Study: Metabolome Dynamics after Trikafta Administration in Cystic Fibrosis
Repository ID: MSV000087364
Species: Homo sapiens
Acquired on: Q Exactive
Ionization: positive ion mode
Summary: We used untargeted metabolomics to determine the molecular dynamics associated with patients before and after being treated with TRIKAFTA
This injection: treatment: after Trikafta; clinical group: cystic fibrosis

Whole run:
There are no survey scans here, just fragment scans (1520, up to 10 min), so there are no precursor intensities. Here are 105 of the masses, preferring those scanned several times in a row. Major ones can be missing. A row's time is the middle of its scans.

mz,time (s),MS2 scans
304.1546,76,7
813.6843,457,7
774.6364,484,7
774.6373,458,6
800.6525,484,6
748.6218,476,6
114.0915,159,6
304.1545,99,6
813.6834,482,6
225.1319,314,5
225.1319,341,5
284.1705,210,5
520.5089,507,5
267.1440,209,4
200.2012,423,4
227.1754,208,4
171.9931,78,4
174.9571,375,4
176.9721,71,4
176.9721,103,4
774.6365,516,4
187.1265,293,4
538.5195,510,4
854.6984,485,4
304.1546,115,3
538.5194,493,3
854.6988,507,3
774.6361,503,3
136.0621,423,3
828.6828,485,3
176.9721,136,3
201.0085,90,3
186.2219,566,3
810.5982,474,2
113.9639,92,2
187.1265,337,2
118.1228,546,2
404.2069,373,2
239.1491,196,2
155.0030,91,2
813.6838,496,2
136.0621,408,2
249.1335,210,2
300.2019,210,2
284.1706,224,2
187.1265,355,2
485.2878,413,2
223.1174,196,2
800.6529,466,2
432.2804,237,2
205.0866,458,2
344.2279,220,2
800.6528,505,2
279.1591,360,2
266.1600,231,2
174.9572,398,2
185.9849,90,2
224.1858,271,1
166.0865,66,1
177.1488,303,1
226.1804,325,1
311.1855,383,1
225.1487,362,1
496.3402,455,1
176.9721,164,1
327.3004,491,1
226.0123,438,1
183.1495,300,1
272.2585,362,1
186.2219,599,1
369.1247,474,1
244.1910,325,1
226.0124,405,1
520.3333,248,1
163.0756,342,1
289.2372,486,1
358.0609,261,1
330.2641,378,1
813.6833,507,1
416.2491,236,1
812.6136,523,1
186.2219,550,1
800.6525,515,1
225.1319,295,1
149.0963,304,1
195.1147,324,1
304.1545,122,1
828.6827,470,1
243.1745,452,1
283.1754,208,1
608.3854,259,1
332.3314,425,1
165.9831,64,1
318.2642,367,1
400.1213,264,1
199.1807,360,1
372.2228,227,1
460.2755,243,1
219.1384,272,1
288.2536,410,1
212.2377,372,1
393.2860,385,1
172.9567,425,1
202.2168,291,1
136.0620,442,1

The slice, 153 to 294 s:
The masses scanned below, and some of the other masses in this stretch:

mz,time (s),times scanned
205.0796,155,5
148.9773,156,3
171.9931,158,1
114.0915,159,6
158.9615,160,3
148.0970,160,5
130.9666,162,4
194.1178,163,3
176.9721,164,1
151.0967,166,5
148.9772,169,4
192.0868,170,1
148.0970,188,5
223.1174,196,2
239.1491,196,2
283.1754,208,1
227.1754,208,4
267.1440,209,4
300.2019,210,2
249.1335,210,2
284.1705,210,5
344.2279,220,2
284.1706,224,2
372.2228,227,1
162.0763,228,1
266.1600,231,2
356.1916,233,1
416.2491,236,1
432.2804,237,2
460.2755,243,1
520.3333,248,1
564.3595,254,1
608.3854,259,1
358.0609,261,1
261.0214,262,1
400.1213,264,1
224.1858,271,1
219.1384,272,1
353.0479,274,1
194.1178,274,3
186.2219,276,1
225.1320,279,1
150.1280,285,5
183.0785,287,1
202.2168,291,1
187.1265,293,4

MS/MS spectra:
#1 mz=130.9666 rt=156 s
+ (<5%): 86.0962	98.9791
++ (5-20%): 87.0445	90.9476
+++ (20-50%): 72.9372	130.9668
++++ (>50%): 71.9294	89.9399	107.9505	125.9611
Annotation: Reads as inorganic or metal-containing ion. Estimated probability 0.80.

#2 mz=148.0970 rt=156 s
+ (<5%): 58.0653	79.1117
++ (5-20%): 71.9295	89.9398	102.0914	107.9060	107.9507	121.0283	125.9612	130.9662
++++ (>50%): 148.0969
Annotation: The ion is C6H14NO3+. A better scan would help confirm this.

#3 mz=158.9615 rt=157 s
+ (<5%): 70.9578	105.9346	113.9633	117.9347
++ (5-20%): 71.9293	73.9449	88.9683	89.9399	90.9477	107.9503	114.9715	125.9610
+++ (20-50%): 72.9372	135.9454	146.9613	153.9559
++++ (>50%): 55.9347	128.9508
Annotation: Reads as salt cluster ion. Estimated probability 0.80.

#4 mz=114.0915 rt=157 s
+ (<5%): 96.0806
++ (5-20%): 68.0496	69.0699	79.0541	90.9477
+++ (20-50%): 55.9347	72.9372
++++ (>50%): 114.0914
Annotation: C6H12NO+; most likely C6H11NO as [M+H]+. No structure assigned.

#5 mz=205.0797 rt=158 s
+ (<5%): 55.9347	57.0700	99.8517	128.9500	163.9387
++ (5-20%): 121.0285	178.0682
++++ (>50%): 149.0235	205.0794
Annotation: Neutral losses: HCN to 178.0682. Formula: undetermined. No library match.

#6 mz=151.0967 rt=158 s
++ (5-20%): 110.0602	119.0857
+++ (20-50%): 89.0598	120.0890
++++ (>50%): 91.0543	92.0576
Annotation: The ion is C6H15O4+. Much of the strong signal is not assigned to this ion.

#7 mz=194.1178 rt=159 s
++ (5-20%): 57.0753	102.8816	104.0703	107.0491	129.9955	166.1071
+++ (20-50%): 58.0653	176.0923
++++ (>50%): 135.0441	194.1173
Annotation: [M]+ of C11H16NO2; best candidate, uncertain: (4-carboxyphenyl)methyl-trimethylazanium, C[N+](C)(C)Cc1ccc(C(=O)O)cc1. Estimated probability 0.54.
Structure candidates for C11H16NO2 [M]+, most likely first: (4-carboxyphenyl)methyl-trimethylazanium, C[N+](C)(C)Cc1ccc(C(=O)O)cc1 (0.54); (3-carboxyphenyl)methyl-trimethylazanium, C[N+](C)(C)Cc1cccc(C(=O)O)c1 (0.06); not listed (0.40)
Peak assignments: m/z 58.0653 C3H8N+; m/z 104.0703 C4H10NO2+ (loss of C7H6); m/z 107.0491 C7H7O+ (loss of C4H9NO); m/z 135.0441 C8H7O2+ (loss of C3H9N); m/z 194.1173 C11H16NO2+ precursor

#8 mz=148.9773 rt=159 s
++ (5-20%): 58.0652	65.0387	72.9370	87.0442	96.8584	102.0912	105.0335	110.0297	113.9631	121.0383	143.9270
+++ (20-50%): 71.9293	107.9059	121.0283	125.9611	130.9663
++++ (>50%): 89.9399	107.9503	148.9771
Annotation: Reads as inorganic or metal-containing ion. Estimated probability 0.80.

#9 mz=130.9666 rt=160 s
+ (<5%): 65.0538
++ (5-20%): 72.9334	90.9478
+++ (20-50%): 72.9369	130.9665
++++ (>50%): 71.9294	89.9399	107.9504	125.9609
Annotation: Reads as inorganic or metal-containing ion. Estimated probability 0.80.

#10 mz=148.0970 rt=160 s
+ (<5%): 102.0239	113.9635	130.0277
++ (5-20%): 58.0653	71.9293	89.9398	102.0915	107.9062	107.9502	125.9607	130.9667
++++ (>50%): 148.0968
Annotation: The ion is C6H14NO3+. A better scan would help confirm this.

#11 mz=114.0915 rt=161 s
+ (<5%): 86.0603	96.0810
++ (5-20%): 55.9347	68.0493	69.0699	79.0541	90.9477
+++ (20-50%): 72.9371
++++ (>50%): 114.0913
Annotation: C6H12NO+; most likely C6H11NO as [M+H]+. No structure assigned.

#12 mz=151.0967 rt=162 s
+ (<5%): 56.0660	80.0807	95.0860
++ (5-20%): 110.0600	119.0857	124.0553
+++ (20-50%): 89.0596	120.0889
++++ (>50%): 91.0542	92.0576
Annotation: The ion is C6H15O4+. Much of the strong signal is not assigned to this ion.

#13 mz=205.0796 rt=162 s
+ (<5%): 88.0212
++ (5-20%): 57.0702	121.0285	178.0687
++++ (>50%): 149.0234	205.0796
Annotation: Neutral losses: HCN to 178.0687. Formula: undetermined. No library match.

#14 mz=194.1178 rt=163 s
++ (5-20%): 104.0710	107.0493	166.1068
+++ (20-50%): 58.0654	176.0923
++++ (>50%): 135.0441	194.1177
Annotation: [M]+ of C11H16NO2; best candidate, uncertain: (4-carboxyphenyl)methyl-trimethylazanium, C[N+](C)(C)Cc1ccc(C(=O)O)cc1. Estimated probability 0.56.
Structure candidates for C11H16NO2 [M]+, most likely first: (4-carboxyphenyl)methyl-trimethylazanium, C[N+](C)(C)Cc1ccc(C(=O)O)cc1 (0.56); (3-carboxyphenyl)methyl-trimethylazanium, C[N+](C)(C)Cc1cccc(C(=O)O)c1 (0.06); not listed (0.38)
Peak assignments: m/z 58.0654 C3H8N+; m/z 104.0710 C4H10NO2+ (loss of C7H6); m/z 107.0493 C7H7O+ (loss of C4H9NO); m/z 135.0441 C8H7O2+ (loss of C3H9N); m/z 194.1177 C11H16NO2+ precursor

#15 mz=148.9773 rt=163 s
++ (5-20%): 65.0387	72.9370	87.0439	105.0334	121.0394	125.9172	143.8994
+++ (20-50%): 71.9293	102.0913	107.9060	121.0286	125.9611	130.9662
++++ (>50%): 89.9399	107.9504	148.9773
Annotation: Reads as inorganic or metal-containing ion. Estimated probability 0.80.

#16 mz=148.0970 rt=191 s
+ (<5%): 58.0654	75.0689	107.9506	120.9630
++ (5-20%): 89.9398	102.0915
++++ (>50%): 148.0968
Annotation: The ion is C6H14NO3+. Estimated probability 1.00.
Peak assignments: m/z 58.0654 C3H8N+ (loss of C3H6O3); m/z 102.0915 C5H12NO+ (loss of CH2O2); m/z 148.0968 C6H14NO3+ precursor

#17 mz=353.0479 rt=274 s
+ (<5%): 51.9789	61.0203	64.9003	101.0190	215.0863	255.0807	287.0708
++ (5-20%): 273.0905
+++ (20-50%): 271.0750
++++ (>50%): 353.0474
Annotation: Ion formula probably C19H13O5S+. Estimated probability 0.62.
Structure candidates for C19H12O5S [M+H]+, most likely first: 2-(3-oxoxanthen-9-yl)benzenesulfonic acid, O=c1ccc2c(-c3ccccc3S(=O)(=O)O)c3ccccc3oc-2c1 (0.13); O=S1(=O)OC2(c3ccccc3Oc3cc(O)ccc32)c2ccccc21 (in silico) (0.11); not listed (0.76)
Peak assignments: m/z 255.0807 C19H11O+ (loss of H2O4S); m/z 271.0750 C19H11O2+ (loss of H2O3S); m/z 273.0905 C19H13O2+ (loss of SO3); m/z 287.0708 C19H11O3+ (loss of H2O2S); m/z 353.0474 C19H13O5S+ precursor

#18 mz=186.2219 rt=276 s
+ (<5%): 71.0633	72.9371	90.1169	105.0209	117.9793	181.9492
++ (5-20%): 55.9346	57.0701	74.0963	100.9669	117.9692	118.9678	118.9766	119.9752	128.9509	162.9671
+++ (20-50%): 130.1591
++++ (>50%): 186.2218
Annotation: The ion is C12H28N+.

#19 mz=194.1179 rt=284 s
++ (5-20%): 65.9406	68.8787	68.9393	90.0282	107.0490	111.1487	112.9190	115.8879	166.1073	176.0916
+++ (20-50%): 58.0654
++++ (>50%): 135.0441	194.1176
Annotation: C11H16NO2+; most likely C11H15NO2 as [M+H]+. No structure assigned. A better scan would help confirm this. Estimated probability 0.91.
Structure candidates for C11H15NO2 [M+H]+, most likely first: Butyl 4-aminobenzoate, CCCCOC(=O)c1ccc(N)cc1 (0.29); pentyl pyridine-4-carboxylate, CCCCCOC(=O)c1ccncc1 (0.05); not listed (0.66)
Peak assignments: m/z 58.0654 C3H8N+; m/z 107.0490 C7H7O+ (loss of C4H9NO); m/z 135.0441 C8H7O2+ (loss of C3H9N); m/z 194.1176 C11H16NO2+ precursor

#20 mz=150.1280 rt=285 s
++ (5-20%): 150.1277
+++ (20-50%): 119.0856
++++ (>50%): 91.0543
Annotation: The ion is C10H16N+. Estimated probability 1.00.
Peak assignments: m/z 91.0543 C7H7+ (loss of C3H9N); m/z 119.0856 C9H11+ (loss of CH5N); m/z 150.1277 C10H16N+ precursor

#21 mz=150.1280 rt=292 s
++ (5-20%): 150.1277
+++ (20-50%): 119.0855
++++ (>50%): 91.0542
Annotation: The ion is C10H16N+. Estimated probability 1.00.
Peak assignments: m/z 91.0542 C7H7+ (loss of C3H9N); m/z 119.0855 C9H11+ (loss of CH5N); m/z 150.1277 C10H16N+ precursor

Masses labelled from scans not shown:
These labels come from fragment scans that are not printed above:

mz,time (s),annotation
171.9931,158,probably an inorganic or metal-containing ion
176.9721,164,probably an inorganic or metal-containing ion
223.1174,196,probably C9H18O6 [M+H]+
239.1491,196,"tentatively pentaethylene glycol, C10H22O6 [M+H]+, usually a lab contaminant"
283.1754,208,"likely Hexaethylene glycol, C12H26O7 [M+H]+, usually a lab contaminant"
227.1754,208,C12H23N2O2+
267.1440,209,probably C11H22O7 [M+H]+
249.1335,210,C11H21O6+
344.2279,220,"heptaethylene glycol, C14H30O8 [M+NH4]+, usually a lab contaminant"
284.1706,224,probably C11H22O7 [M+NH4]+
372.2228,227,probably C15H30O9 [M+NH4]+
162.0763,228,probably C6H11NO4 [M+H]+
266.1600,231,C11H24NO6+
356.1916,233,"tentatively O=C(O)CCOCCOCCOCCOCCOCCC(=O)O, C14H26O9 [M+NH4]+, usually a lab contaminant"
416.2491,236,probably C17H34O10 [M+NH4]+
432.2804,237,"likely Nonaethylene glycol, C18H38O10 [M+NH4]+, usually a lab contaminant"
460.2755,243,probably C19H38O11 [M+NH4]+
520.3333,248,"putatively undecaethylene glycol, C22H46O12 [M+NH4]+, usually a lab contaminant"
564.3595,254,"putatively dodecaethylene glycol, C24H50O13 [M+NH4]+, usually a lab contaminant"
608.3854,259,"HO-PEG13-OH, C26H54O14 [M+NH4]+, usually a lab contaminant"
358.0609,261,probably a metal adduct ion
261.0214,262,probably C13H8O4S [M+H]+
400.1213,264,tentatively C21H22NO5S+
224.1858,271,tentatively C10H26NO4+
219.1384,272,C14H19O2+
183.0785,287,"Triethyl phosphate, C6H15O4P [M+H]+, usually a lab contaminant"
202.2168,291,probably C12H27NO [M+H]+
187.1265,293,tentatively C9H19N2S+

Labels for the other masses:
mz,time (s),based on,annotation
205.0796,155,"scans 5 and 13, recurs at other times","unlabelled (perhaps background, or a peak's tail)"
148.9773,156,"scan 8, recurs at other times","probably an inorganic or metal-containing ion (perhaps background, or a peak's tail)"
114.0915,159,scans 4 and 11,probably C6H11NO [M+H]+
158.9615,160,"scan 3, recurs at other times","probably a salt cluster ion (perhaps background, or a peak's tail)"
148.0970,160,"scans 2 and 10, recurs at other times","probably C6H14NO3+ (perhaps background, or a peak's tail)"
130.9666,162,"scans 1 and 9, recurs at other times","probably an inorganic or metal-containing ion (perhaps background, or a peak's tail)"
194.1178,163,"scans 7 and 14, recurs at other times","tentatively (4-carboxyphenyl)methyl-trimethylazanium, C11H16NO2 [M]+, usually a lab contaminant (perhaps background, or a peak's tail)"
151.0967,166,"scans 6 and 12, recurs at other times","probably C6H15O4+ (the spectrum may be mixed) (perhaps background, or a peak's tail)"
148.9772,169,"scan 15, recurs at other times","probably an inorganic or metal-containing ion (perhaps background, or a peak's tail)"
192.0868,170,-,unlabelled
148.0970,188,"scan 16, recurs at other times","C6H14NO3+ (perhaps background, or a peak's tail)"
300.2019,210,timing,"probably [M+NH4]+ of the molecule that gives 283.1754 (likely Hexaethylene glycol), usually a lab contaminant"
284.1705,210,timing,probably [M+NH4]+ of the molecule that gives 267.1440 (C11H22O7)
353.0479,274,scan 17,tentatively C19H13O5S+
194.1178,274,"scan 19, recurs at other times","probably C11H15NO2 [M+H]+ (perhaps background, or a peak's tail)"
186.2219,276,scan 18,probably C12H28N+
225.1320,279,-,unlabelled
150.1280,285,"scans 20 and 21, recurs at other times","C10H16N+ (perhaps background, or a peak's tail)"

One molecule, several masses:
- At 208 s, 2 masses probably come from one molecule, likely Hexaethylene glycol (C12H26O7), usually a lab contaminant: 283.1754 [M+H]+ and 300.2019 [M+NH4]+.
- At 209 s, 2 masses probably come from one molecule, C11H22O7: 267.1440 [M+H]+ and 284.1705 [M+NH4]+.